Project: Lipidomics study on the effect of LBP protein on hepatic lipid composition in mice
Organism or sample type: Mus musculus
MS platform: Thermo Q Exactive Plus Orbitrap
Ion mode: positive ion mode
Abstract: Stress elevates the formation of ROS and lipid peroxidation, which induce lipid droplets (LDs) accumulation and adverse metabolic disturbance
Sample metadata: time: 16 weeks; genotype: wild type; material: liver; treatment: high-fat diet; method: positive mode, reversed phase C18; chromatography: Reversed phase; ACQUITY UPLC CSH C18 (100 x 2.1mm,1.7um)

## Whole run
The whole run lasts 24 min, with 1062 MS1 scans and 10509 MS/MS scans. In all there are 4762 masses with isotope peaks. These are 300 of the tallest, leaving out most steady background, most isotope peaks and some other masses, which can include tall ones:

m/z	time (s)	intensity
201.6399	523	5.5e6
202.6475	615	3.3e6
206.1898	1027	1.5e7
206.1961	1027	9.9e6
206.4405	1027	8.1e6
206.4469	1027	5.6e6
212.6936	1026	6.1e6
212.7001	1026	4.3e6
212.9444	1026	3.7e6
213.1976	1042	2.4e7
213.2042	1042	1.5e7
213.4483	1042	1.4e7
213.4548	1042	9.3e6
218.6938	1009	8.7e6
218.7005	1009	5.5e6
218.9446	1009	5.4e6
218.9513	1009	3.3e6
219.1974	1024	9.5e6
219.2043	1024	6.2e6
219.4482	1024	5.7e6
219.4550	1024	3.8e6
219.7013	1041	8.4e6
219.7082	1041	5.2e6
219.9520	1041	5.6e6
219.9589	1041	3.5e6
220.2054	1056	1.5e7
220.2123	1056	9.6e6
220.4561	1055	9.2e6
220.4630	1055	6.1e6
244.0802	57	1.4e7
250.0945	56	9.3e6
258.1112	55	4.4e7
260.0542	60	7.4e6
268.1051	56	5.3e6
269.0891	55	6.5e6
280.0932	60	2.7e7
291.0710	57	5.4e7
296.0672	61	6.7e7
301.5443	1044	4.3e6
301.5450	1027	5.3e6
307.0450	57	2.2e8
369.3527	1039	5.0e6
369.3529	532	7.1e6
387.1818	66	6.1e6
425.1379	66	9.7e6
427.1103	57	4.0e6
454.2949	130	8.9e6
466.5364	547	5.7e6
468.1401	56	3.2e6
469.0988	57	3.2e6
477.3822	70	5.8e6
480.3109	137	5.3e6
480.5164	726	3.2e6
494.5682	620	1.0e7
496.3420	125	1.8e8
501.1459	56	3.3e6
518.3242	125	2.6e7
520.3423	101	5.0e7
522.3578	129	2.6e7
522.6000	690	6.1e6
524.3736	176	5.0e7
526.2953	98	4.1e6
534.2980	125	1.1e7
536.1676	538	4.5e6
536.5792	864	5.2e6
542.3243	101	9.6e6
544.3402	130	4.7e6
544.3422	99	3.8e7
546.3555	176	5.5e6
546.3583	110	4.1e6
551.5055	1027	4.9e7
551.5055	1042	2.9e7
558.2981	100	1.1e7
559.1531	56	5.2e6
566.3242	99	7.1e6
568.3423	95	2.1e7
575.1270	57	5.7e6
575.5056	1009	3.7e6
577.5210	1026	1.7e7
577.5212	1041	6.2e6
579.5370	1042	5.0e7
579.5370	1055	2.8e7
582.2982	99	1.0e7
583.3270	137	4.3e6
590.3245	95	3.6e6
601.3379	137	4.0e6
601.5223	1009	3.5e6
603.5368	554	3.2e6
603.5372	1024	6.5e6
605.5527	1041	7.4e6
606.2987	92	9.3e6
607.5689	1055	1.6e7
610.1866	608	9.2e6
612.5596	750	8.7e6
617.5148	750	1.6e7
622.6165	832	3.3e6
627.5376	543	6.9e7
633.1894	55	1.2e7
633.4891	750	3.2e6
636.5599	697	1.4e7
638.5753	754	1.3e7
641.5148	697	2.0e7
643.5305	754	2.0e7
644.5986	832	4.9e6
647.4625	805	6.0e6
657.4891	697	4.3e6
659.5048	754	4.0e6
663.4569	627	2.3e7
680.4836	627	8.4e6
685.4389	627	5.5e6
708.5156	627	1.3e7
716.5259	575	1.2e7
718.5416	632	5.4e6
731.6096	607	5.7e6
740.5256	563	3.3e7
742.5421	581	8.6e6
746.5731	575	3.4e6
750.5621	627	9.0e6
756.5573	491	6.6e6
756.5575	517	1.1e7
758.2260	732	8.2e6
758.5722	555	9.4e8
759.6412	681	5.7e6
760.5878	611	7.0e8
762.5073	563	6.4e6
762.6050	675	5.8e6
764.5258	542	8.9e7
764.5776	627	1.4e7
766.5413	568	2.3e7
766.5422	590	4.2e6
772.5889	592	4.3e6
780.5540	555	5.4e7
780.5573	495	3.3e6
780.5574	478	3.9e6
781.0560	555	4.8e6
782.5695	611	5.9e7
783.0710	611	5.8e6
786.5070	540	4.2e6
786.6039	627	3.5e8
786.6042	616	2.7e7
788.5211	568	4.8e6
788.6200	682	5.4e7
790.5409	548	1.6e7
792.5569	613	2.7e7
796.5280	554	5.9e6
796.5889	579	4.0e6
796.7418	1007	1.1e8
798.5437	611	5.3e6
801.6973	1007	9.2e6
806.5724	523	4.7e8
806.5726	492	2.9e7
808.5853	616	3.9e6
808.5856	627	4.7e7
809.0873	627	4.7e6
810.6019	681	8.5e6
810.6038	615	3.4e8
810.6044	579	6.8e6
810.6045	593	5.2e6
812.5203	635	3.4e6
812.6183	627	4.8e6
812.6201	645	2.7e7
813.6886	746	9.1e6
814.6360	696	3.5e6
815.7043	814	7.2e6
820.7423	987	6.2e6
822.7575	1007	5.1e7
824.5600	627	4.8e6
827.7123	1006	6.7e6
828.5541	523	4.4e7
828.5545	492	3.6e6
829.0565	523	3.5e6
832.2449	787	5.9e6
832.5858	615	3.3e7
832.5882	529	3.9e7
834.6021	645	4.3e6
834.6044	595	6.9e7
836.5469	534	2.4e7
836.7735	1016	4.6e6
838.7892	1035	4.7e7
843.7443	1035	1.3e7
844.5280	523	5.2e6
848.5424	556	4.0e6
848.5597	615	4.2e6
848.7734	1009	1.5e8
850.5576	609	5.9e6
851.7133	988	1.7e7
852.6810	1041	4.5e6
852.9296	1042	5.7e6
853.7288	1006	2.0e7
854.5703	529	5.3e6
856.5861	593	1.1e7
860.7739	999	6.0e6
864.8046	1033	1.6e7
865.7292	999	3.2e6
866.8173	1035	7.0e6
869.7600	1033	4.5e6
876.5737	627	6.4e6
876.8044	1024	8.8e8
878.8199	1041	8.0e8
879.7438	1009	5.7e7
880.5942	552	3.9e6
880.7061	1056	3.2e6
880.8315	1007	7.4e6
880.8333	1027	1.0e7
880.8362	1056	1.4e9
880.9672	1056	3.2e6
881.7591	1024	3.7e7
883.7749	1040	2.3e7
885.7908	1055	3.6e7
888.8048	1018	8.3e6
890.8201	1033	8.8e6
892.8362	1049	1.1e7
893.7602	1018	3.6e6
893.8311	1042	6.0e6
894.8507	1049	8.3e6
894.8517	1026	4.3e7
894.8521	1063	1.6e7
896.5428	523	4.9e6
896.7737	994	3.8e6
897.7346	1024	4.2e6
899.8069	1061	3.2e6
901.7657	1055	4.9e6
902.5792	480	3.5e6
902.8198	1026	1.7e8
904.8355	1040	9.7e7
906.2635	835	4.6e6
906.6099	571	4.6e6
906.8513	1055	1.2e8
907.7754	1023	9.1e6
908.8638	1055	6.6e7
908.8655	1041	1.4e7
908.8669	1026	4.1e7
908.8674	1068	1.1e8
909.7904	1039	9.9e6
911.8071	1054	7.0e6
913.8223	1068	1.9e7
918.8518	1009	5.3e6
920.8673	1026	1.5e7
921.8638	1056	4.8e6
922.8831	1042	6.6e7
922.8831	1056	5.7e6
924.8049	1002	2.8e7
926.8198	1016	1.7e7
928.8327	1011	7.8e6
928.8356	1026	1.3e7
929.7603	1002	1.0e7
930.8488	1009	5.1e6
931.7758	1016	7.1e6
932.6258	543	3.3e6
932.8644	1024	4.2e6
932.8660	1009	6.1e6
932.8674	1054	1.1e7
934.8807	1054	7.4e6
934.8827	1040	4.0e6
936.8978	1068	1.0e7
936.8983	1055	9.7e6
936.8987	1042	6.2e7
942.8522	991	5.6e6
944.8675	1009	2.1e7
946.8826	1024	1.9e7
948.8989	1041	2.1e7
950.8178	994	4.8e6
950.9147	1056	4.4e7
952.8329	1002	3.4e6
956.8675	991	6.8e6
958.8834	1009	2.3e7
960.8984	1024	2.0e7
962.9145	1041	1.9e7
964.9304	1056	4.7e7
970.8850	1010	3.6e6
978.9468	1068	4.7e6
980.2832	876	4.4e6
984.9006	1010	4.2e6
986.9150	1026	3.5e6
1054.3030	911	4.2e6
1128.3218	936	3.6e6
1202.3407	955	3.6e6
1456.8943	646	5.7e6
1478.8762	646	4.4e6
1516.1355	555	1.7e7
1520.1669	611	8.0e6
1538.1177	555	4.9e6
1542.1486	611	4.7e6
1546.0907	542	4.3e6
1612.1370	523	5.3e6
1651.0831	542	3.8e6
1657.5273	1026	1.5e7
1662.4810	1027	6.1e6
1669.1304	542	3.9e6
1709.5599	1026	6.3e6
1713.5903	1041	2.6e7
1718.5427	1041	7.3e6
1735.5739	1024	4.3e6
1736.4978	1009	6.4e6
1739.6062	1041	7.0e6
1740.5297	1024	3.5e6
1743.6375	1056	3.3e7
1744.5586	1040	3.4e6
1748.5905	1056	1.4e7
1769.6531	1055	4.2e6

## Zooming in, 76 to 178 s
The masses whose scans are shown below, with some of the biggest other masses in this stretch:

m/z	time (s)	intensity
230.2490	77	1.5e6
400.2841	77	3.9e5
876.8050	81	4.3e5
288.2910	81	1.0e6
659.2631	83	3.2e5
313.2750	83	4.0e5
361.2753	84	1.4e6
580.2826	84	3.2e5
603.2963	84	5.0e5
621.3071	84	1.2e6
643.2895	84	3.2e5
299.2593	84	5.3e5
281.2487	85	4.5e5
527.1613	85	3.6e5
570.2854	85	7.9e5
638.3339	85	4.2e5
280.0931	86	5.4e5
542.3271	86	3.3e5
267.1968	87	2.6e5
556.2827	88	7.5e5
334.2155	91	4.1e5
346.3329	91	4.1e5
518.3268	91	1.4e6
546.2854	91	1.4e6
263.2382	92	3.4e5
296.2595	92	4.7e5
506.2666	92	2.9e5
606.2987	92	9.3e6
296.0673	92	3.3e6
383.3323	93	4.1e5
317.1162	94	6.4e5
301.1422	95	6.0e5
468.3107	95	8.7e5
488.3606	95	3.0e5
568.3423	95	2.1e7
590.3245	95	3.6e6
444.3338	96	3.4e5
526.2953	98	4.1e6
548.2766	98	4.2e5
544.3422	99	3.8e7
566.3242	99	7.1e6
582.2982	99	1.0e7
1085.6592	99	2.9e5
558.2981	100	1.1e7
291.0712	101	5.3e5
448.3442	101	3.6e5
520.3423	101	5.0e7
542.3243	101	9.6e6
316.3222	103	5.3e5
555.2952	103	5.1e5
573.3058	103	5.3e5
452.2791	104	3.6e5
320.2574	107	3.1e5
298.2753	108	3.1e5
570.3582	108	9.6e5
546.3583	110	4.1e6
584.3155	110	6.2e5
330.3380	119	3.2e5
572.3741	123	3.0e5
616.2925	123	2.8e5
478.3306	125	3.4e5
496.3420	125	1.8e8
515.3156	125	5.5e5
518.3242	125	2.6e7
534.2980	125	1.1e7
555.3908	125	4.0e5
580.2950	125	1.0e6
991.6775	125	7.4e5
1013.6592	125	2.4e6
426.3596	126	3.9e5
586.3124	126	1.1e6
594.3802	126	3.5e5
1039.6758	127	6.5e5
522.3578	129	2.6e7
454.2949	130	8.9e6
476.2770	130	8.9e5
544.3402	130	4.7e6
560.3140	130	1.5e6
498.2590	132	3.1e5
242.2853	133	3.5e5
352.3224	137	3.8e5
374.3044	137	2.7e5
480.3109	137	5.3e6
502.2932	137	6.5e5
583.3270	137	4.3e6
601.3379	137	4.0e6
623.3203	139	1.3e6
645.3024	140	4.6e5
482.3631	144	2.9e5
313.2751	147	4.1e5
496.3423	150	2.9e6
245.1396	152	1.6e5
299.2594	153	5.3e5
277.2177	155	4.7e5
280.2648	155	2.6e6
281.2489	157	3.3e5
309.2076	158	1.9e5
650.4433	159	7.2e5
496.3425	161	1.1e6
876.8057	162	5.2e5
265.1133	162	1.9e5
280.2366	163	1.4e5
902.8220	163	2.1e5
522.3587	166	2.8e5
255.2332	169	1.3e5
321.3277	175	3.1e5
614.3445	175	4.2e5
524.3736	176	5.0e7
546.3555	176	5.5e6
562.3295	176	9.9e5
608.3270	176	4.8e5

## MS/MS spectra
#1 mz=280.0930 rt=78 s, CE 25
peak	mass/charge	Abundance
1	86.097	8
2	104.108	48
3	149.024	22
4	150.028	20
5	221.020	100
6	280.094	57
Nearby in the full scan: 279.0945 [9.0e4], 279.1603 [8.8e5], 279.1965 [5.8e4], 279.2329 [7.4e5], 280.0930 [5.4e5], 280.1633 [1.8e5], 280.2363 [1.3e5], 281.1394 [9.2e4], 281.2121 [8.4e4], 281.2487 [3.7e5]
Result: Glycero-3-phosphocholine, C[N+](C)(C)CCOP(=O)([O-])OCC(O)CO; C8H20NO6P, [M+Na]+. No standard was run. Likely class: Glycerophospholipids.
Structure candidates for C8H20NO6P [M+Na]+, most likely first: Glycero-3-phosphocholine, C[N+](C)(C)CCOP(=O)([O-])OCC(O)CO, p=0.94 | not listed, p=0.06
Peaks: 86.097: C5H12N+ | 104.108: C5H14NO+ choline | 221.020: C5H11NaO6P+ | 280.094: C8H20NNaO6P+ (precursor)

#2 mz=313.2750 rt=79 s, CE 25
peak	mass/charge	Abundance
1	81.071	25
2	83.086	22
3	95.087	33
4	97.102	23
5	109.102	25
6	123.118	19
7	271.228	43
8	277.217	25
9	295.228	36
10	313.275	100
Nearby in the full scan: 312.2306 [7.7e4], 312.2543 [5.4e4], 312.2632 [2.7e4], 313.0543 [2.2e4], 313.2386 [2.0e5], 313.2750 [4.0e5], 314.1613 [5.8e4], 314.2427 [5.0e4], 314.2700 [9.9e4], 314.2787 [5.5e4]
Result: Ion formula C19H37O3+; adduct and structure open.
Peaks: 81.071: C6H9+ | 83.086: C6H11+ | 95.087: C7H11+ | 97.102: C7H13+ | 109.102: C8H13+ | 123.118: C9H15+ | 271.228: C16H31O3+ | 313.275: C19H37O3+ (precursor)

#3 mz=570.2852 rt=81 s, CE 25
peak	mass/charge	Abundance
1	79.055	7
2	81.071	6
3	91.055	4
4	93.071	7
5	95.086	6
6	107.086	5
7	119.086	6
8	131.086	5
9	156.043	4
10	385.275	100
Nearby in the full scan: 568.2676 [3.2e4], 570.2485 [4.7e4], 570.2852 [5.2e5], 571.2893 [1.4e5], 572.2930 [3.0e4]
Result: Level 3: C28H44NO9P | [M+H]+ | LPS 22:6 or isomer. Compound class: lysophosphatidylserine.
Peaks: 91.055: C7H7+ | 93.071: C7H9+ | 95.086: C7H11+ | 107.086: C8H11+ | 119.086: C9H11+ | 131.086: C10H11+

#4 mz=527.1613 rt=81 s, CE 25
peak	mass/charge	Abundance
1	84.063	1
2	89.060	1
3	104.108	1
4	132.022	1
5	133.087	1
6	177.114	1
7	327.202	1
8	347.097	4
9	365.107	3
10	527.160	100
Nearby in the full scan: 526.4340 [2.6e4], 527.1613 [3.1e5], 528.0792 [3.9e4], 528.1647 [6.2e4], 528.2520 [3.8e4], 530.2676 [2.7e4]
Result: Ion formula C18H32NaO16+; adduct and structure open. Likely class: Organooxygen compounds.
Peaks: 89.060: C4H9O2+ | 133.087: C6H13O3+ | 177.114: C8H17O4+ | 347.097: C12H20NaO10+ | 527.160: C18H32NaO16+ (precursor)

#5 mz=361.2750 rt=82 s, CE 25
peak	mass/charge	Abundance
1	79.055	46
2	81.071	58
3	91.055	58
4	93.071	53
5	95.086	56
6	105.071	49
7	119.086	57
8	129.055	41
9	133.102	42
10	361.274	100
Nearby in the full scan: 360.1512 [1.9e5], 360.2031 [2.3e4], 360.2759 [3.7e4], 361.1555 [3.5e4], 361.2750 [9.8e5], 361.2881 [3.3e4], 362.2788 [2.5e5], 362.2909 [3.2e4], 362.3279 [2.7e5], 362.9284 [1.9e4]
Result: C23H36O3, seen as [M+H]+: *OCC1CO1 with * = one 20:4 acyl chain.
Peaks: 79.055: C6H7+ | 81.071: C6H9+ | 91.055: C7H7+ | 93.071: C7H9+ | 95.086: C7H11+ | 105.071: C8H9+ | 119.086: C9H11+ | 129.055: C6H9O3+ | 133.102: C10H13+ | 361.274: C23H37O3+ (precursor)

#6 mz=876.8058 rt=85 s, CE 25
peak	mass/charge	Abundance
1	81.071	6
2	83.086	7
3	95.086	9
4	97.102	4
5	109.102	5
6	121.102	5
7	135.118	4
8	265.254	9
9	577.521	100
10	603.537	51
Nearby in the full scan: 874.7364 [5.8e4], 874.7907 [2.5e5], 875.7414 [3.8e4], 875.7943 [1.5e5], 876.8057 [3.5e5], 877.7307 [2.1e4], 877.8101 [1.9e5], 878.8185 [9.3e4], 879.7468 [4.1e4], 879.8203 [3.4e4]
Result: triacylglycerol; TG 52:2; C55H102O6; [M+NH4]+. Only the total of carbons and double bonds is known.
Peaks: 81.071: C6H9+ | 83.086: C6H11+ | 95.086: C7H11+ | 97.102: C7H13+ | 109.102: C8H13+ | 121.102: C9H13+

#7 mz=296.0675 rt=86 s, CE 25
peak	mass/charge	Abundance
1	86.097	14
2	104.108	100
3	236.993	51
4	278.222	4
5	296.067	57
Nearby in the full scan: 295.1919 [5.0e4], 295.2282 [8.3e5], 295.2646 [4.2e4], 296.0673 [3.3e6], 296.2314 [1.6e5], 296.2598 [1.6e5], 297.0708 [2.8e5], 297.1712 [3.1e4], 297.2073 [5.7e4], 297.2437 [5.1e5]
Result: Glycero-3-phosphocholine, C[N+](C)(C)CCOP(=O)([O-])OCC(O)CO; C8H20NO6P, [M+K]+. No standard was run. Likely class: Glycerophospholipids.
Structure candidates for C8H20NO6P [M+K]+, most likely first: Glycero-3-phosphocholine, C[N+](C)(C)CCOP(=O)([O-])OCC(O)CO, p=0.95 | not listed, p=0.05
Peaks: 86.097: C5H12N+ | 104.108: C5H14NO+ choline | 296.067: C8H20KNO6P+ (precursor)

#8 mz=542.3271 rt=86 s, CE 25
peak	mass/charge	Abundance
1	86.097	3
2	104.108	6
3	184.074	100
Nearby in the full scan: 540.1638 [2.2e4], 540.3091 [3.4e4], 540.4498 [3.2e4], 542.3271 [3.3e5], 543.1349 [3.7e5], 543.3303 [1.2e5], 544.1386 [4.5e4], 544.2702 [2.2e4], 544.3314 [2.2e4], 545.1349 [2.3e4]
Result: lysophosphatidylcholine; LPC 20:5; C28H48NO7P; [M+H]+. The chain is known only by its carbons and double bonds.
Peaks: 104.108: C5H14NO+ | 184.074: C5H15NO4P+

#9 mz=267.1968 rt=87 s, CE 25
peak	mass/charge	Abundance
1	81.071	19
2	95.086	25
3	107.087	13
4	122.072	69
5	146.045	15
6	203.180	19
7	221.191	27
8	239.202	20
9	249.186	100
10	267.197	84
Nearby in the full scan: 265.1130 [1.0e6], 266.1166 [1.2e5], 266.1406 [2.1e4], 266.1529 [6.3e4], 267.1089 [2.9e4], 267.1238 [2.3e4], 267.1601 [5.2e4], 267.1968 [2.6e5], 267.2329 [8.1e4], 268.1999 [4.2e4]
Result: Ion formula C16H27O3+; adduct and structure open.
Peaks: 81.071: C6H9+ | 95.086: C7H11+ | 107.087: C8H11+ | 203.180: C15H23+ | 221.191: C15H25O+ | 239.202: C15H27O2+ | 249.186: C16H25O2+ | 267.197: C16H27O3+ (precursor)

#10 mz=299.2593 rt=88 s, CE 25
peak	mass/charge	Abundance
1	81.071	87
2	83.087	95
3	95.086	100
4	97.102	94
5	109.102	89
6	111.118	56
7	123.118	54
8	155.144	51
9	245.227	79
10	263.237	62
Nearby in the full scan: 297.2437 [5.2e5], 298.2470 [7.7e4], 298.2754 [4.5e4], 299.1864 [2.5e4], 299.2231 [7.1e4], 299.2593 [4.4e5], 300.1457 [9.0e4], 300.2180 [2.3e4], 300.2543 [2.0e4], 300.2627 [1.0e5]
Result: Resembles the [M+H]+ spectrum of FA 18:2 (m/z 281.2475); the precursor differs by +H2O. Ion formula C18H35O3+. Most simply water added: a hydrated form, or a less dehydrated ion of the same compound, position undetermined. The formula is firmer than the structure.
Peaks: 81.071: C6H9+ | 83.087: C6H11+ | 95.086: C7H11+ | 97.102: C7H13+ | 109.102: C8H13+ | 111.118: C8H15+ | 123.118: C9H15+ | 155.144: C10H19O+ | 245.227: C18H29+

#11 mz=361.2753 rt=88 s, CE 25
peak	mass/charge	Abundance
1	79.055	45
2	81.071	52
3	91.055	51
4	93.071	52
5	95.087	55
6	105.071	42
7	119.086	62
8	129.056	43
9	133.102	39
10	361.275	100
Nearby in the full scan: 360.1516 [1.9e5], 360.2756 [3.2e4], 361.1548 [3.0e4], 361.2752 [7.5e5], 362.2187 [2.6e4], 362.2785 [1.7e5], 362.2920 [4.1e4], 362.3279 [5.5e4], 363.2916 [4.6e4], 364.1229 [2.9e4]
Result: Ion formula C23H37O3+; adduct and structure open.
Peaks: 79.055: C6H7+ | 81.071: C6H9+ | 91.055: C7H7+ | 93.071: C7H9+ | 95.087: C7H11+ | 105.071: C8H9+ | 119.086: C9H11+ | 129.056: C6H9O3+ | 133.102: C10H13+ | 361.275: C23H37O3+ (precursor)

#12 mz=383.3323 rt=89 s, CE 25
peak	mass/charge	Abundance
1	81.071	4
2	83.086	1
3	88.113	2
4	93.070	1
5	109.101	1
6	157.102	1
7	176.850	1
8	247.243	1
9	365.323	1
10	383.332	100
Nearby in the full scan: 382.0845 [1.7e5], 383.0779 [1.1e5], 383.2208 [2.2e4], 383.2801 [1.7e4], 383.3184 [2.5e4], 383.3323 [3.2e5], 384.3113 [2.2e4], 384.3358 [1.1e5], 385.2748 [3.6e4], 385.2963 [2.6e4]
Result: Ion formula C27H43O+; adduct and structure open.
Structure candidates, most likely first: CC(C)CCCC(C)C1CCC2C3=CC=C4CC(O)CCC4(C)C3=CCC21C as [M+H]+, p=0.08 | 20,22-dihydroxycholesterol, CC(C)CCC(O)C(C)(O)C1CCC2C3CC=C4CC(O)CCC4(C)C3CCC21C as [M+H-2H2O]+, p=0.06 | 7-Oxocholesterol, CC(C)CCCC(C)C1CCC2C3C(=O)C=C4CC(O)CCC4(C)C3CCC12C as [M+H-H2O]+, p=0.06 | not listed, p=0.80
Peaks: 81.071: C6H9+ | 83.086: C6H11+ | 93.070: C7H9+ | 109.101: C8H13+ | 157.102: C12H13+ | 365.323: C27H41+ | 383.332: C27H43O+ (precursor)

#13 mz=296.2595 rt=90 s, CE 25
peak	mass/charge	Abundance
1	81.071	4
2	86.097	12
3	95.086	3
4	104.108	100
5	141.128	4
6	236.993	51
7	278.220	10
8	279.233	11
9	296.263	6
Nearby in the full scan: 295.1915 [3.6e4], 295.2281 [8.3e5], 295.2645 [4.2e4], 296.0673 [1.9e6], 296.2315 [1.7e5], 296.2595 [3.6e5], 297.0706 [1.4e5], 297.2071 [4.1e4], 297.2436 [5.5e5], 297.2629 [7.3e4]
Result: Ion formula C18H34NO2+; adduct and structure open.
Peaks: 81.071: C6H9+ | 141.128: C9H17O+ | 296.263: C18H34NO2+ (precursor)

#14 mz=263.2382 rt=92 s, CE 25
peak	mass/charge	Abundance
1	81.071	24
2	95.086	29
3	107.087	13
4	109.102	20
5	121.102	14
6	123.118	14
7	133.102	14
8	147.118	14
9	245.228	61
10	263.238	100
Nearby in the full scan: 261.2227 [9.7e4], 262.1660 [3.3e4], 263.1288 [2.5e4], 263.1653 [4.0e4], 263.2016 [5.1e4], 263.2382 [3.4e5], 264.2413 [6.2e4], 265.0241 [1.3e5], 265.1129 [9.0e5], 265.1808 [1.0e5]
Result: Ion formula C18H31O+; adduct and structure open. Likely class: Fatty Acyls.
Peaks: 81.071: C6H9+ | 95.086: C7H11+ | 107.087: C8H11+ | 109.102: C8H13+ | 121.102: C9H13+ | 123.118: C9H15+ | 133.102: C10H13+ | 147.118: C11H15+ | 245.228: C18H29+ | 263.238: C18H31O+ (precursor)

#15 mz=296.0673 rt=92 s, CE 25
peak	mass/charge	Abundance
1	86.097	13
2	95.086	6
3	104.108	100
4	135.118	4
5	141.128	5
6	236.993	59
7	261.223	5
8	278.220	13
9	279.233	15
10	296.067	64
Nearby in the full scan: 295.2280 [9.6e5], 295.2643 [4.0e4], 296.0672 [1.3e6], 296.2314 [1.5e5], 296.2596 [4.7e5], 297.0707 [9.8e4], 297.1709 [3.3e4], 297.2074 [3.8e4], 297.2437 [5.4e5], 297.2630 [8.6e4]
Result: Glycero-3-phosphocholine, C[N+](C)(C)CCOP(=O)([O-])OCC(O)CO; C8H20NO6P, [M+K]+. No standard was run. Likely class: Glycerophospholipids.
Structure candidates for C8H20NO6P [M+K]+, most likely first: Glycero-3-phosphocholine, C[N+](C)(C)CCOP(=O)([O-])OCC(O)CO, p=0.90 | not listed, p=0.10
Peaks: 86.097: C5H12N+ | 95.086: C7H11+ | 104.108: C5H14NO+ choline | 296.067: C8H20KNO6P+ (precursor)

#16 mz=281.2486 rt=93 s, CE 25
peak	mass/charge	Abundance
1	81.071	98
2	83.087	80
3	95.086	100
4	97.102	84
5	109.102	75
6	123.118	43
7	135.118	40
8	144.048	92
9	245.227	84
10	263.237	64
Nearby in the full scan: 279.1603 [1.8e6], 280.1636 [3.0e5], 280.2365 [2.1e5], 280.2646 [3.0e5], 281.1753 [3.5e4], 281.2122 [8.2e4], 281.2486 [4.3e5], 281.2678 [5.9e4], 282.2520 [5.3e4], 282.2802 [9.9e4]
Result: Ion formula C18H33O2+; adduct and structure open.
Peaks: 81.071: C6H9+ | 83.087: C6H11+ | 95.086: C7H11+ | 97.102: C7H13+ | 109.102: C8H13+ | 123.118: C9H15+ | 135.118: C10H15+ | 245.227: C18H29+

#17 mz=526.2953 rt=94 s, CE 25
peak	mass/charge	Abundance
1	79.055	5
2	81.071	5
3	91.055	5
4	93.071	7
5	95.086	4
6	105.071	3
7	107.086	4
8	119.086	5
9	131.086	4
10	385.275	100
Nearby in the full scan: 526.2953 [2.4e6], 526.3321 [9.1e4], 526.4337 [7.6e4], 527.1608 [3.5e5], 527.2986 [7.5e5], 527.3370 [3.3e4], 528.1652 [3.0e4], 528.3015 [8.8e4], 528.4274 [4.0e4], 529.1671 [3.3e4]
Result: Lipid: LPE 22:6 (C27H44NO7P, [M+H]+). Double-bond position and branching are not determined.
Peaks: 79.055: C6H7+ | 81.071: C6H9+ | 91.055: C7H7+ | 93.071: C7H9+ | 95.086: C7H11+ | 119.086: C9H11+

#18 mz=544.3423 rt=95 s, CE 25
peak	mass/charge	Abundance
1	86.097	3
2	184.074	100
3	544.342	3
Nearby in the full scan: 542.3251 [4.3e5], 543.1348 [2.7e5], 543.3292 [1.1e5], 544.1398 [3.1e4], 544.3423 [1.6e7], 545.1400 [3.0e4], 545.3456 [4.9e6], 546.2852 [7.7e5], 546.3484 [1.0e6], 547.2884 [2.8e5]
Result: Ion C28H51NO7P+, likely [M+H]+ of C28H50NO7P; structure open. Likely class: Glycerophospholipids.
Peaks: 184.074: C5H15NO4P+ | 544.342: C28H51NO7P+ (precursor)

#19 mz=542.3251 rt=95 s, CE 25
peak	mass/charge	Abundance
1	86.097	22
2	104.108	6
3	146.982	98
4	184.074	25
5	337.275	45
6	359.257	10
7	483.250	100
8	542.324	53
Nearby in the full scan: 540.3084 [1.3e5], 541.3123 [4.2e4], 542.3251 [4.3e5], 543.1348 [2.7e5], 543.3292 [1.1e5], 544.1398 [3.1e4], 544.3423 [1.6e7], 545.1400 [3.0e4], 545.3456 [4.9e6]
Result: Ion C26H50NNaO7P+, likely [M+Na]+ of C26H50NO7P; structure open. Likely class: Glycerophospholipids.
Peaks: 86.097: C5H12N+ | 104.108: C5H14NO+ | 146.982: C2H5NaO4P+ | 337.275: C19H38NaO3+ | 483.250: C23H41NaO7P+ | 542.324: C26H50NNaO7P+ (precursor)

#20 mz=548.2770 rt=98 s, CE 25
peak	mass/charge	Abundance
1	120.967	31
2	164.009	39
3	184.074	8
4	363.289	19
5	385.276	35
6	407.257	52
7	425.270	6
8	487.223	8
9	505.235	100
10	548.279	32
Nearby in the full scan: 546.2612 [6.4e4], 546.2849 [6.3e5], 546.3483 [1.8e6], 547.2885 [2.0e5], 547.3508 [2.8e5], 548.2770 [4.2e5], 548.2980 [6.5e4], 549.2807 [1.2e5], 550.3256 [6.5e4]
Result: Appears at about the same time as scan 17, and the two masses fit one molecule, C27H44NO7P, as [M+H]+ there and [M+Na]+ here. So this ion is probably C27H44NNaO7P+.
Peaks: 164.009: C2H8NNaO4P+ | 363.289: C21H40NaO3+ | 505.235: C25H39NaO7P+ | 548.279: C27H44NNaO7P+ (precursor)

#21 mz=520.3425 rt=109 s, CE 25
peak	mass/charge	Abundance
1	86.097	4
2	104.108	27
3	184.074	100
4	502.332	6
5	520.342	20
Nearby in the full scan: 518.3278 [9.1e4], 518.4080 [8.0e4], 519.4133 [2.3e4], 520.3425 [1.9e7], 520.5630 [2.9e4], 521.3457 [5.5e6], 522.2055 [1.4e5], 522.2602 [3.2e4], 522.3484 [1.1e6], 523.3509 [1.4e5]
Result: This mass peaks at the same time as that of scan 19, and the two masses fit one molecule, C26H50NO7P, as [M+Na]+ there and [M+H]+ here. Fragments are those of a lysophosphatidylcholine. Mass fits LPC 18:2, C26H50NO7P, as [M+H]+. Double-bond position and branching are not determined.
Peaks: 104.108: C5H14NO+ | 184.074: C5H15NO4P+ | 502.332: C26H49NO6P+ | 520.342: C26H51NO7P+ (precursor)

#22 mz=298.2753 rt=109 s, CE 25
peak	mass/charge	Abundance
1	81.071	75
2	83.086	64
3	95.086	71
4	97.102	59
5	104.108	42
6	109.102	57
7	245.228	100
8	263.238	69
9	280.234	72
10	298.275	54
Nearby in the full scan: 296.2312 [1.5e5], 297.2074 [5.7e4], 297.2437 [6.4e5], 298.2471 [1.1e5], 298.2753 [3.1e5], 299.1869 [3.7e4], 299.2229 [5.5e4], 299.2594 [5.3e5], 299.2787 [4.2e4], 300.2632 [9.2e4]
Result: Ion formula C18H36NO2+; adduct and structure open. Likely class: Fatty Acyls.
Structure candidates for C18H35NO2 [M+H]+, most likely first: CCCCCCCCCC(=O)CCCCCCCC(N)=O (in silico), p=0.17 | 8-(3-octyloxiran-2-yl)octanamide, CCCCCCCCC1OC1CCCCCCCC(N)=O, p=0.04 | not listed, p=0.79
Peaks: 81.071: C6H9+ | 83.086: C6H11+ | 95.086: C7H11+ | 97.102: C7H13+ | 104.108: C5H14NO+ | 109.102: C8H13+ | 245.228: C18H29+ | 298.275: C18H36NO2+ (precursor)

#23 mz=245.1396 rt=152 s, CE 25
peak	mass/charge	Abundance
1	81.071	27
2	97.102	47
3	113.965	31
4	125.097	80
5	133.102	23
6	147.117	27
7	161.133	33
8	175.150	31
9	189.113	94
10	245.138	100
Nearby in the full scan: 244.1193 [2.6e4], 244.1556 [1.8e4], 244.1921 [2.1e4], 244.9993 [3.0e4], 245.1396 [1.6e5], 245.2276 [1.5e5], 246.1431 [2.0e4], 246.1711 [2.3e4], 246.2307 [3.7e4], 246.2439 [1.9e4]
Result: Ion formula C12H21O5+; adduct and structure open.
Peaks: 81.071: C6H9+ | 97.102: C7H13+ | 125.097: C8H13O+ | 133.102: C10H13+ | 147.117: C11H15+ | 189.113: C9H17O4+ | 245.138: C12H21O5+ (precursor)

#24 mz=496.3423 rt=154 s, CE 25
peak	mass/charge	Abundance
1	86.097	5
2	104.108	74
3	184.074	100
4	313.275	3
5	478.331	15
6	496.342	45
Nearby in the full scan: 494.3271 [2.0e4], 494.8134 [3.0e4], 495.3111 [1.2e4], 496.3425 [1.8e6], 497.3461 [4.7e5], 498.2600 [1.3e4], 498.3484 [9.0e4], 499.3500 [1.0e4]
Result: Lipid: LPC 16:0 (C24H50NO7P, [M+H]+).
Peaks: 86.097: C5H12N+ | 104.108: C5H14NO+ | 184.074: C5H15NO4P+ | 496.342: C24H51NO7P+ (precursor)

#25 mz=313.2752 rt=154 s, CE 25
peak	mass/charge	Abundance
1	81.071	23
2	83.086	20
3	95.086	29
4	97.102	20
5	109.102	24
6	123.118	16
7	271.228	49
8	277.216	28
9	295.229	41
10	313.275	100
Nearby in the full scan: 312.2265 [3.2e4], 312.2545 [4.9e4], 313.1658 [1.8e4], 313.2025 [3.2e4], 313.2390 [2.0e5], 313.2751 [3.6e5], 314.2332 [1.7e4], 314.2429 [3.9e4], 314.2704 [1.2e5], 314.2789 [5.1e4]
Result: Ion formula C19H37O3+; adduct and structure open. Possibly formed in the source.
Peaks: 81.071: C6H9+ | 83.086: C6H11+ | 95.086: C7H11+ | 97.102: C7H13+ | 109.102: C8H13+ | 123.118: C9H15+ | 271.228: C16H31O3+ | 313.275: C19H37O3+ (precursor)

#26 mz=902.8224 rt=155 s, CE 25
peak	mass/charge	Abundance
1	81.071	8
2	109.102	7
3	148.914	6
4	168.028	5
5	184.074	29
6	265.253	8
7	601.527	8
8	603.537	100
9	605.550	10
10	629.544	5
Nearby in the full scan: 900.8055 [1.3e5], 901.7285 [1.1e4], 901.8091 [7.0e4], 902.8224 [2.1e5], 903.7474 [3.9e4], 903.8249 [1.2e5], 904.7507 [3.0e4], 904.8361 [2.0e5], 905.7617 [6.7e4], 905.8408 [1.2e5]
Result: Lipid: TG 54:3 (C57H104O6, [M+NH4]+). Sum composition; the individual chains are not resolved.
Peaks: 81.071: C6H9+ | 109.102: C8H13+ | 603.537: C39H71O4+

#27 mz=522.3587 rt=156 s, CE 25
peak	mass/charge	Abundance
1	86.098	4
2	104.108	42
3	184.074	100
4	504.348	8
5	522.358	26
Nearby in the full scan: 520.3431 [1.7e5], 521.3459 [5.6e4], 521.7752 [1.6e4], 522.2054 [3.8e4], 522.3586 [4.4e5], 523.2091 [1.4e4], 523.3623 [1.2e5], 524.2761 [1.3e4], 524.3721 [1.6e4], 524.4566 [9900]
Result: Fragments are those of a lysophosphatidylcholine. Mass fits LPC 18:1, C26H52NO7P, as [M+H]+. The chain is known only by its carbons and double bonds.
Peaks: 86.098: C5H12N+ | 104.108: C5H14NO+ | 184.074: C5H15NO4P+ | 504.348: C26H51NO6P+ | 522.358: C26H53NO7P+ (precursor)

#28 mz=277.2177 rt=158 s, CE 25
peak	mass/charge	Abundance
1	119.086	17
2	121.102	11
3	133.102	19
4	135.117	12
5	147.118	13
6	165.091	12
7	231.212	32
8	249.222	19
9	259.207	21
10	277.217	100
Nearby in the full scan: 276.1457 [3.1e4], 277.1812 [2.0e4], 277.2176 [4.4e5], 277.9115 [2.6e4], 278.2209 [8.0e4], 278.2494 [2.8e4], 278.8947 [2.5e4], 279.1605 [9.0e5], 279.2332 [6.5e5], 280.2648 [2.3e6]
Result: Ion formula C18H29O2+; adduct and structure open.
Peaks: 119.086: C9H11+ | 121.102: C9H13+ | 133.102: C10H13+ | 135.117: C10H15+ | 147.118: C11H15+ | 231.212: C17H27+ | 277.217: C18H29O2+ (precursor)

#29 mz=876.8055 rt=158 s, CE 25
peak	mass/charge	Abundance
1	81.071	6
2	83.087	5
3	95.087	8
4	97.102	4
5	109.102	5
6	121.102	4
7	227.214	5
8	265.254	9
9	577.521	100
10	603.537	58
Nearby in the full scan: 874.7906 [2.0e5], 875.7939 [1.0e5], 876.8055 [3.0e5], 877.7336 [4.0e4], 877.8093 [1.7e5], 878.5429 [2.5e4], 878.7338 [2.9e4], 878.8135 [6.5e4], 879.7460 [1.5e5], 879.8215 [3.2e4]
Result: triacylglycerol; TG 52:2; C55H102O6; [M+NH4]+. Only the total of carbons and double bonds is known.
Peaks: 81.071: C6H9+ | 83.087: C6H11+ | 95.087: C7H11+ | 97.102: C7H13+ | 109.102: C8H13+ | 121.102: C9H13+

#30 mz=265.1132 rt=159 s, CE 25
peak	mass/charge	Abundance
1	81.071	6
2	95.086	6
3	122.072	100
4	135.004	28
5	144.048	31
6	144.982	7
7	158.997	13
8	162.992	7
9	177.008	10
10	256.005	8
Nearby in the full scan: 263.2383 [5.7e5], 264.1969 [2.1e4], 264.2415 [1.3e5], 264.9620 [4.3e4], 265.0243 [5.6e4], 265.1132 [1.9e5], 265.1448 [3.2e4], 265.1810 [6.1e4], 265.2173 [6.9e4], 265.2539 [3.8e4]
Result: Ion formula C12H17N4OS+; adduct and structure open. Likely class: Diazines.
Peaks: 81.071: C6H9+ | 95.086: C7H11+ | 122.072: C6H8N3+ | 144.048: C6H10NOS+

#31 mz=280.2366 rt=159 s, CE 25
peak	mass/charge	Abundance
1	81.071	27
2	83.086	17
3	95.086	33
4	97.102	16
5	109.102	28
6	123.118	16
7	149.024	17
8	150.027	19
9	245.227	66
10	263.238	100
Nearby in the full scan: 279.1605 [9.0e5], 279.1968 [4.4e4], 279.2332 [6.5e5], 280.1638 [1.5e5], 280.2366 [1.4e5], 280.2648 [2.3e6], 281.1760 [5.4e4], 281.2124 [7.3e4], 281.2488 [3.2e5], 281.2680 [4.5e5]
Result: Ion formula C18H31O2+; adduct and structure open. What was isolated is the M+1 isotope of that ion. The spectrum may be mixed.

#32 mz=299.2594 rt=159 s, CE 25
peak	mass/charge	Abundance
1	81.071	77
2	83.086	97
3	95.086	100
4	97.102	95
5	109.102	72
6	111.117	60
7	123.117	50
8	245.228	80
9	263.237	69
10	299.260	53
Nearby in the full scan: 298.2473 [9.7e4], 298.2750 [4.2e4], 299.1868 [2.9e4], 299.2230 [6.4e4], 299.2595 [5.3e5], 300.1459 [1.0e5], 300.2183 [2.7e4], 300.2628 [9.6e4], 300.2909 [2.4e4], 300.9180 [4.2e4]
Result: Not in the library, but it fragments like FA 18:2 offset by +18.0106 = +H2O. That gives C18H35O3+. Suggests water added: a hydrated form, or a less dehydrated ion of the same compound. Treat the relationship as a lead only.
Peaks: 81.071: C6H9+ | 83.086: C6H11+ | 95.086: C7H11+ | 97.102: C7H13+ | 109.102: C8H13+ | 111.117: C8H15+ | 123.117: C9H15+ | 245.228: C18H29+ | 299.260: C18H35O3+ (precursor)

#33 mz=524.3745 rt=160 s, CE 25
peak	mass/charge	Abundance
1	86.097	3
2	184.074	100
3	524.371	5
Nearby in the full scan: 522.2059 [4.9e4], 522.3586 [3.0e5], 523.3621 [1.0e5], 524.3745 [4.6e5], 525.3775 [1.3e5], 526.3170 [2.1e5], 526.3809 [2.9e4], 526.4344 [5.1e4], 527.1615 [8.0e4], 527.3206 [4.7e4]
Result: Level 3: LPC 18:0 | C26H54NO7P | [M+H]+. Branching and the place of the chain on the backbone are not determined.
Peaks: 184.074: C5H15NO4P+ | 524.371: C26H55NO7P+ (precursor)

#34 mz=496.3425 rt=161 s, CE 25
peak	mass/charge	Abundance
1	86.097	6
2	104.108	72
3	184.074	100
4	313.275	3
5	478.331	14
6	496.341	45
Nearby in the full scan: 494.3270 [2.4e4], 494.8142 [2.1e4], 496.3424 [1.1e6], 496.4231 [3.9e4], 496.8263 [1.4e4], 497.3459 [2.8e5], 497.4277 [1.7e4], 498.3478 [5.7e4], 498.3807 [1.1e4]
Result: lysophosphatidylcholine; LPC 16:0; C24H50NO7P; [M+H]+. The spectrum gives chain length, not branching or attachment site.
Peaks: 86.097: C5H12N+ | 104.108: C5H14NO+ | 184.074: C5H15NO4P+ | 496.341: C24H51NO7P+ (precursor)

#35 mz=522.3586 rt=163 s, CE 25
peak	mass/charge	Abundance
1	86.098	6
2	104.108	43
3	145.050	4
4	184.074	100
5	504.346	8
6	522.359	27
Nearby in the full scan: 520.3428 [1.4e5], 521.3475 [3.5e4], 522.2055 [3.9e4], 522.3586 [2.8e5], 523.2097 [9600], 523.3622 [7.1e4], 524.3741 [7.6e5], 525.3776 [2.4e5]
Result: [M+H]+ of LPC 18:1, C26H52NO7P (rule-based lipid annotation). Double-bond position and branching are not determined.
Peaks: 86.098: C5H12N+ | 104.108: C5H14NO+ | 145.050: C6H9O4+ | 184.074: C5H15NO4P+ | 522.359: C26H53NO7P+ (precursor)

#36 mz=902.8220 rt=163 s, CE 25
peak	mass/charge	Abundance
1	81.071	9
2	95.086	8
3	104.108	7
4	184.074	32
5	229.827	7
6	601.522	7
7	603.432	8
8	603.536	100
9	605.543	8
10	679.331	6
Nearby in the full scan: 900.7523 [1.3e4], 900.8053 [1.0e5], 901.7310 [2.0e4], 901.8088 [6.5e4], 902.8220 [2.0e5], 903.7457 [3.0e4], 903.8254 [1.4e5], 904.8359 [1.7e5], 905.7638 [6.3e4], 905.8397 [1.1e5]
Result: triacylglycerol; TG 54:3; C57H104O6; [M+NH4]+.
Peaks: 81.071: C6H9+ | 95.086: C7H11+

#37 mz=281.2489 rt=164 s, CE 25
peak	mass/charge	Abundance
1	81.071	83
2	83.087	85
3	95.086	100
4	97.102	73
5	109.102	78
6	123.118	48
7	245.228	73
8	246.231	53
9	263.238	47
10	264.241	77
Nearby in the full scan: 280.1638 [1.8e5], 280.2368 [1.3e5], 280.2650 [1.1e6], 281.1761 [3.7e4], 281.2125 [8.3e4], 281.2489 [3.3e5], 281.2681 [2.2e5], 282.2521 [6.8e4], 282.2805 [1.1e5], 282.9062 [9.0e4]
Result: Ion formula C18H33O2+; adduct and structure open. Likely class: Fatty Acyls.
Peaks: 81.071: C6H9+ | 83.087: C6H11+ | 95.086: C7H11+ | 97.102: C7H13+ | 109.102: C8H13+ | 123.118: C9H15+ | 245.228: C18H29+

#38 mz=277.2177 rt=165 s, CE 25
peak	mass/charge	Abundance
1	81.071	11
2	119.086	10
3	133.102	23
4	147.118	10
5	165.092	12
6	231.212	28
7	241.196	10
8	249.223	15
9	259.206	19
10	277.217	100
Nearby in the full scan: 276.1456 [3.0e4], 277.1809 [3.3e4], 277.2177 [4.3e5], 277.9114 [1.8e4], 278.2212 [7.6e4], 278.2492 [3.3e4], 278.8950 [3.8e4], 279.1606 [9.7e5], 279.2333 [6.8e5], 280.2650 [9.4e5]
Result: Ion formula C18H29O2+; adduct and structure open.
Peaks: 81.071: C6H9+ | 119.086: C9H11+ | 133.102: C10H13+ | 147.118: C11H15+ | 165.092: C10H13O2+ | 231.212: C17H27+ | 241.196: C18H25+ | 249.223: C17H29O+ | 277.217: C18H29O2+ (precursor)

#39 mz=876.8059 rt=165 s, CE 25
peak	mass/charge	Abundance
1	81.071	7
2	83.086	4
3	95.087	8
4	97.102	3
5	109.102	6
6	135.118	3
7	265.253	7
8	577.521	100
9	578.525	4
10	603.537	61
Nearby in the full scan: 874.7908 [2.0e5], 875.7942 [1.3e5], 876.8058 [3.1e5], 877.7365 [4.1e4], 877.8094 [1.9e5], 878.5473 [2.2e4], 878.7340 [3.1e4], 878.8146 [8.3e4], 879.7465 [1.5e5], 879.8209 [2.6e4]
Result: triacylglycerol; TG 52:2; C55H102O6; [M+NH4]+.
Peaks: 81.071: C6H9+ | 83.086: C6H11+ | 95.087: C7H11+ | 109.102: C8H13+

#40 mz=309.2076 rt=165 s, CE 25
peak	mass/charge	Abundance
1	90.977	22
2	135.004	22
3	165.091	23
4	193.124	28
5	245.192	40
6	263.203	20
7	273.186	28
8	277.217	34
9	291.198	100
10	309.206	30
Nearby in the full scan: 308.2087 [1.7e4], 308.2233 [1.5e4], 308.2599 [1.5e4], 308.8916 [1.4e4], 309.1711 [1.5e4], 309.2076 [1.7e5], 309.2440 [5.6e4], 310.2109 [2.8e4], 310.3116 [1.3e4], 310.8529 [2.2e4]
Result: Ion formula C18H29O4+; adduct and structure open.
Peaks: 165.091: C10H13O2+ | 193.124: C12H17O2+ | 245.192: C17H25O+ | 263.203: C17H27O2+ | 291.198: C18H27O3+ | 309.206: C18H29O4+ (precursor)

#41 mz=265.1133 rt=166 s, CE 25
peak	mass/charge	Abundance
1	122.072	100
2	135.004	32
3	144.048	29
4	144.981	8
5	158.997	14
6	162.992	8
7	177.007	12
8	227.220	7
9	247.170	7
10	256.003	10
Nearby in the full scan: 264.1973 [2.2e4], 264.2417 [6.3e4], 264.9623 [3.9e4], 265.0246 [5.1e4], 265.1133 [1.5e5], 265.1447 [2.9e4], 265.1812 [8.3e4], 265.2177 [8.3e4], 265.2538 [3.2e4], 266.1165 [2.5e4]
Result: Ion formula C12H17N4OS+; adduct and structure open. Likely class: Diazines.
Peaks: 122.072: C6H8N3+ | 144.048: C6H10NOS+

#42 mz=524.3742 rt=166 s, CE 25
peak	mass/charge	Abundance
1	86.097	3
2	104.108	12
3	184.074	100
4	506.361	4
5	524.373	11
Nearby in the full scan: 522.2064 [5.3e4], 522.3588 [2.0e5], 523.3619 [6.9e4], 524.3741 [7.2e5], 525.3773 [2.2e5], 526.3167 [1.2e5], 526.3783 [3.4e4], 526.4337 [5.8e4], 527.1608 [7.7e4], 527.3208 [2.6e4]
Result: Fragments are those of a lysophosphatidylcholine. Mass fits LPC 18:0, C26H54NO7P, as [M+H]+.
Peaks: 104.108: C5H14NO+ | 184.074: C5H15NO4P+ | 524.373: C26H55NO7P+ (precursor)

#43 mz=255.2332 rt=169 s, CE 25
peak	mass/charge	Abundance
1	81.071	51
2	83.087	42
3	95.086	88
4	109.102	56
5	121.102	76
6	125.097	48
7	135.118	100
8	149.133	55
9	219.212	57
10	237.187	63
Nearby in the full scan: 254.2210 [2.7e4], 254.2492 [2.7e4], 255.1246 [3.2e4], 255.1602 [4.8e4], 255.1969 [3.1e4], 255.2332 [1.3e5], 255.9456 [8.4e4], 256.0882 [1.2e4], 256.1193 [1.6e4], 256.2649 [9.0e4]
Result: Ion formula C16H31O2+; adduct and structure open.
Peaks: 81.071: C6H9+ | 83.087: C6H11+ | 95.086: C7H11+ | 109.102: C8H13+ | 121.102: C9H13+ | 125.097: C8H13O+ | 135.118: C10H15+ | 219.212: C16H27+

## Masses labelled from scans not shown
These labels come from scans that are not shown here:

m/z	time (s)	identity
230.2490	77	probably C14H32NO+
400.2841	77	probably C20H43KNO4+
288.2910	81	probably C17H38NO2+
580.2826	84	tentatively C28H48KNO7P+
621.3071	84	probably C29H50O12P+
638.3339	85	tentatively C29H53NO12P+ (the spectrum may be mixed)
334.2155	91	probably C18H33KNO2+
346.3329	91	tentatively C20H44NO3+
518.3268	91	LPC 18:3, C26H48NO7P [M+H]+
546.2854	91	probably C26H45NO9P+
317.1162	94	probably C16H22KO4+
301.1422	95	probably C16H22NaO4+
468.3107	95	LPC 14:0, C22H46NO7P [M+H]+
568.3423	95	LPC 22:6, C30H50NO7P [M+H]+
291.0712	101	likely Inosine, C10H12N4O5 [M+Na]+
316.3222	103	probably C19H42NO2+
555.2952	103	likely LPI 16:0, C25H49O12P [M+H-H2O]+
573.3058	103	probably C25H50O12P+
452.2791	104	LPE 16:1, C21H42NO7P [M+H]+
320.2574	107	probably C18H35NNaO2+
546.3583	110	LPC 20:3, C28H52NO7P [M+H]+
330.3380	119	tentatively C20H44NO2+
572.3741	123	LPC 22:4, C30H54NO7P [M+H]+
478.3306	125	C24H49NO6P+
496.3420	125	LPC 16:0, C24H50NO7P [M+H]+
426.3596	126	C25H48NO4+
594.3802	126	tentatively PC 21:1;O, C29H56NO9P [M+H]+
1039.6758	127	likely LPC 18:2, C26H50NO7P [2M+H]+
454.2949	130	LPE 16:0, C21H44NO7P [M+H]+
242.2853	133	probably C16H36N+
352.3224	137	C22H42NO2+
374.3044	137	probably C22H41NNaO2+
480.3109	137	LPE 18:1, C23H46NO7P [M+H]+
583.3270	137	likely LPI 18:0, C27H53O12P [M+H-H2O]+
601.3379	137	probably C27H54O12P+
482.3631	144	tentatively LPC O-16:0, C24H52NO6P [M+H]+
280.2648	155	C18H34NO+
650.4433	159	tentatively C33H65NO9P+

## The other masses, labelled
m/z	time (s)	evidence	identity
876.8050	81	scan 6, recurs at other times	TG 52:2, C55H102O6 [M+NH4]+ (perhaps background, or a peak's tail)
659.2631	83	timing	probably [M+K]+ of the molecule that gives 621.3071 (C29H49O12P)
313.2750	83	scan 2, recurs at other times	C19H37O3+ (perhaps background, or a peak's tail)
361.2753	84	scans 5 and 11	probably C23H36O3 [M+H]+, usually a lab contaminant
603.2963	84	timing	probably [M+H-H2O]+ of the molecule that gives 621.3071 (C29H49O12P)
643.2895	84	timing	probably [M+Na]+ of the molecule that gives 621.3071 (C29H49O12P)
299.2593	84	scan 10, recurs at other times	C18H35O3+ (perhaps background, or a peak's tail)
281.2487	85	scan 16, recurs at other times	C18H33O2+ (perhaps background, or a peak's tail)
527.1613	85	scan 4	C18H32NaO16+
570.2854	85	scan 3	tentatively LPS 22:6 or an isomer, C28H44NO9P [M+H]+
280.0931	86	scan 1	Glycero-3-phosphocholine, C8H20NO6P [M+Na]+
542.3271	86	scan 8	LPC 20:5, C28H48NO7P [M+H]+
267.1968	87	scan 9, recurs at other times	C16H27O3+ (perhaps background, or a peak's tail)
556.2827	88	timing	probably [M+K]+ of the molecule that gives 518.3268 (LPC 18:3)
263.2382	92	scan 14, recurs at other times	C18H31O+ (perhaps background, or a peak's tail)
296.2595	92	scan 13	C18H34NO2+
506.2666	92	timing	probably [M+K]+ of the molecule that gives 468.3107 (LPC 14:0)
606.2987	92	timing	probably [M+K]+ of the molecule that gives 568.3423 (LPC 22:6)
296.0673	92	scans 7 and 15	Glycero-3-phosphocholine, C8H20NO6P [M+K]+
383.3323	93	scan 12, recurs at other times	C27H43O+ (perhaps background, or a peak's tail)
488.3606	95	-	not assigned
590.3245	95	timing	probably [M+Na]+ of the molecule that gives 568.3423 (LPC 22:6)
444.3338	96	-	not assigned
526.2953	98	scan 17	LPE 22:6, C27H44NO7P [M+H]+
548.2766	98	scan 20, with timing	probably [M+Na]+ of the molecule that gives 526.2953 (LPE 22:6)
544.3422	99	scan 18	probably C28H50NO7P [M+H]+
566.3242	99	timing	probably [M+Na]+ of the molecule that gives 544.3422 (C28H50NO7P)
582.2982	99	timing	probably [M+K]+ of the molecule that gives 544.3422 (C28H50NO7P)
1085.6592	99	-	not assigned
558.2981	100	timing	probably [M+K]+ of the molecule that gives 520.3423 (LPC 18:2)
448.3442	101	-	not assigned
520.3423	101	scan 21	LPC 18:2, C26H50NO7P [M+H]+
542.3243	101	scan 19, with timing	probably [M+Na]+ of the molecule that gives 520.3423 (LPC 18:2)
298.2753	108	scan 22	C18H36NO2+
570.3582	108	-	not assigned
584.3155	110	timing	probably [M+K]+ of the molecule that gives 546.3583 (LPC 20:3)
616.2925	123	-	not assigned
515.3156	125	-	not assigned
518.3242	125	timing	probably [M+Na]+ of the molecule that gives 496.3420 (LPC 16:0)
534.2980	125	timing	probably [M+K]+ of the molecule that gives 496.3420 (LPC 16:0)
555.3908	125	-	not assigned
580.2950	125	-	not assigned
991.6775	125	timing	probably [2M+H]+ of the molecule that gives 496.3420 (LPC 16:0)
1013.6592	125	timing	probably [2M+Na]+ of the molecule that gives 496.3420 (LPC 16:0)
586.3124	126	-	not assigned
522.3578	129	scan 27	LPC 18:1, C26H52NO7P [M+H]+
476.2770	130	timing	probably [M+Na]+ of the molecule that gives 454.2949 (LPE 16:0)
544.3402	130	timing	probably [M+Na]+ of the molecule that gives 522.3578 (LPC 18:1)
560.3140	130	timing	probably [M+K]+ of the molecule that gives 522.3578 (LPC 18:1)
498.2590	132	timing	probably [M+2Na-H]+ of the molecule that gives 454.2949 (LPE 16:0)
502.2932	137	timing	probably [M+Na]+ of the molecule that gives 480.3109 (LPE 18:1)
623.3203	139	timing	probably [M+Na]+ of the molecule that gives 601.3379 (C27H53O12P)
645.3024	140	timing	probably [M+2Na-H]+ of the molecule that gives 583.3270 (likely LPI 18:0)
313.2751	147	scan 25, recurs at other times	C19H37O3+ (perhaps background, or a peak's tail)
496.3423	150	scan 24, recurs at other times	LPC 16:0, C24H50NO7P [M+H]+ (perhaps background, or a peak's tail)
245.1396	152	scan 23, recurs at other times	C12H21O5+ (perhaps background, or a peak's tail)
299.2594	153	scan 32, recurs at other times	C18H35O3+ (perhaps background, or a peak's tail)
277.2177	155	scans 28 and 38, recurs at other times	C18H29O2+ (perhaps background, or a peak's tail)
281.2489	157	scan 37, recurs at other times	C18H33O2+ (perhaps background, or a peak's tail)
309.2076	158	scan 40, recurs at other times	C18H29O4+ (perhaps background, or a peak's tail)
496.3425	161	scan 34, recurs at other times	LPC 16:0, C24H50NO7P [M+H]+ (perhaps background, or a peak's tail)
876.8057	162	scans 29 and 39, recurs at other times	TG 52:2, C55H102O6 [M+NH4]+ (perhaps background, or a peak's tail)
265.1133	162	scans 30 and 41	C12H17N4OS+
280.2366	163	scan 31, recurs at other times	perhaps an isotope peak of C18H31O2+ (perhaps background, or a peak's tail)
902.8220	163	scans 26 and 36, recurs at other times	TG 54:3, C57H104O6 [M+NH4]+ (perhaps background, or a peak's tail)
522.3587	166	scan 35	LPC 18:1, C26H52NO7P [M+H]+
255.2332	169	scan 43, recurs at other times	C16H31O2+ (perhaps background, or a peak's tail)
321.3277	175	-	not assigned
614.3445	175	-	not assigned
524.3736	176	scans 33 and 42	LPC 18:0, C26H54NO7P [M+H]+
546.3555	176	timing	probably [M+Na]+ of the molecule that gives 524.3736 (LPC 18:0)
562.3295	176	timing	probably [M+K]+ of the molecule that gives 524.3736 (LPC 18:0)
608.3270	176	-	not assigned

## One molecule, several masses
- At 84 s, 4 masses probably come from one molecule, C29H49O12P: 621.3071 [M+H]+, 643.2895 [M+Na]+, 659.2631 [M+K]+ and 603.2963 [M+H-H2O]+.
- At 91 s, 2 masses probably come from one molecule, LPC 18:3 (C26H48NO7P): 518.3268 [M+H]+ and 556.2827 [M+K]+.
- At 95 s, 3 masses probably come from one molecule, LPC 22:6 (C30H50NO7P): 568.3423 [M+H]+, 590.3245 [M+Na]+ and 606.2987 [M+K]+.
- At 95 s, 2 masses probably come from one molecule, LPC 14:0 (C22H46NO7P): 468.3107 [M+H]+ and 506.2666 [M+K]+.
- At 98 s, 2 masses probably come from one molecule, LPE 22:6 (C27H44NO7P): 526.2953 [M+H]+ and 548.2766 [M+Na]+.
- At 99 s, 3 masses probably come from one molecule, C28H50NO7P: 544.3422 [M+H]+, 566.3242 [M+Na]+ and 582.2982 [M+K]+.
- At 101 s, 3 masses probably come from one molecule, LPC 18:2 (C26H50NO7P): 520.3423 [M+H]+, 542.3243 [M+Na]+ and 558.2981 [M+K]+.
- At 110 s, 2 masses probably come from one molecule, LPC 20:3 (C28H52NO7P): 546.3583 [M+H]+ and 584.3155 [M+K]+.
- At 125 s, 5 masses probably come from one molecule, LPC 16:0 (C24H50NO7P): 496.3420 [M+H]+, 518.3242 [M+Na]+, 534.2980 [M+K]+, 991.6775 [2M+H]+ and 1013.6592 [2M+Na]+.
- At 129 s, 3 masses probably come from one molecule, LPC 18:1 (C26H52NO7P): 522.3578 [M+H]+, 544.3402 [M+Na]+ and 560.3140 [M+K]+.
- At 130 s, 3 masses probably come from one molecule, LPE 16:0 (C21H44NO7P): 454.2949 [M+H]+, 476.2770 [M+Na]+ and 498.2590 [M+2Na-H]+.
- At 137 s, 2 masses probably come from one molecule, LPE 18:1 (C23H46NO7P): 480.3109 [M+H]+ and 502.2932 [M+Na]+.
- At 137 s, 2 masses probably come from one molecule, likely LPI 18:0 (C27H53O12P): 583.3270 [M+H-H2O]+ and 645.3024 [M+2Na-H]+.
- At 137 s, 2 masses probably come from one molecule, C27H53O12P: 601.3379 [M+H]+ and 623.3203 [M+Na]+.
- At 176 s, 3 masses probably come from one molecule, LPC 18:0 (C26H54NO7P): 524.3736 [M+H]+, 546.3555 [M+Na]+ and 562.3295 [M+K]+.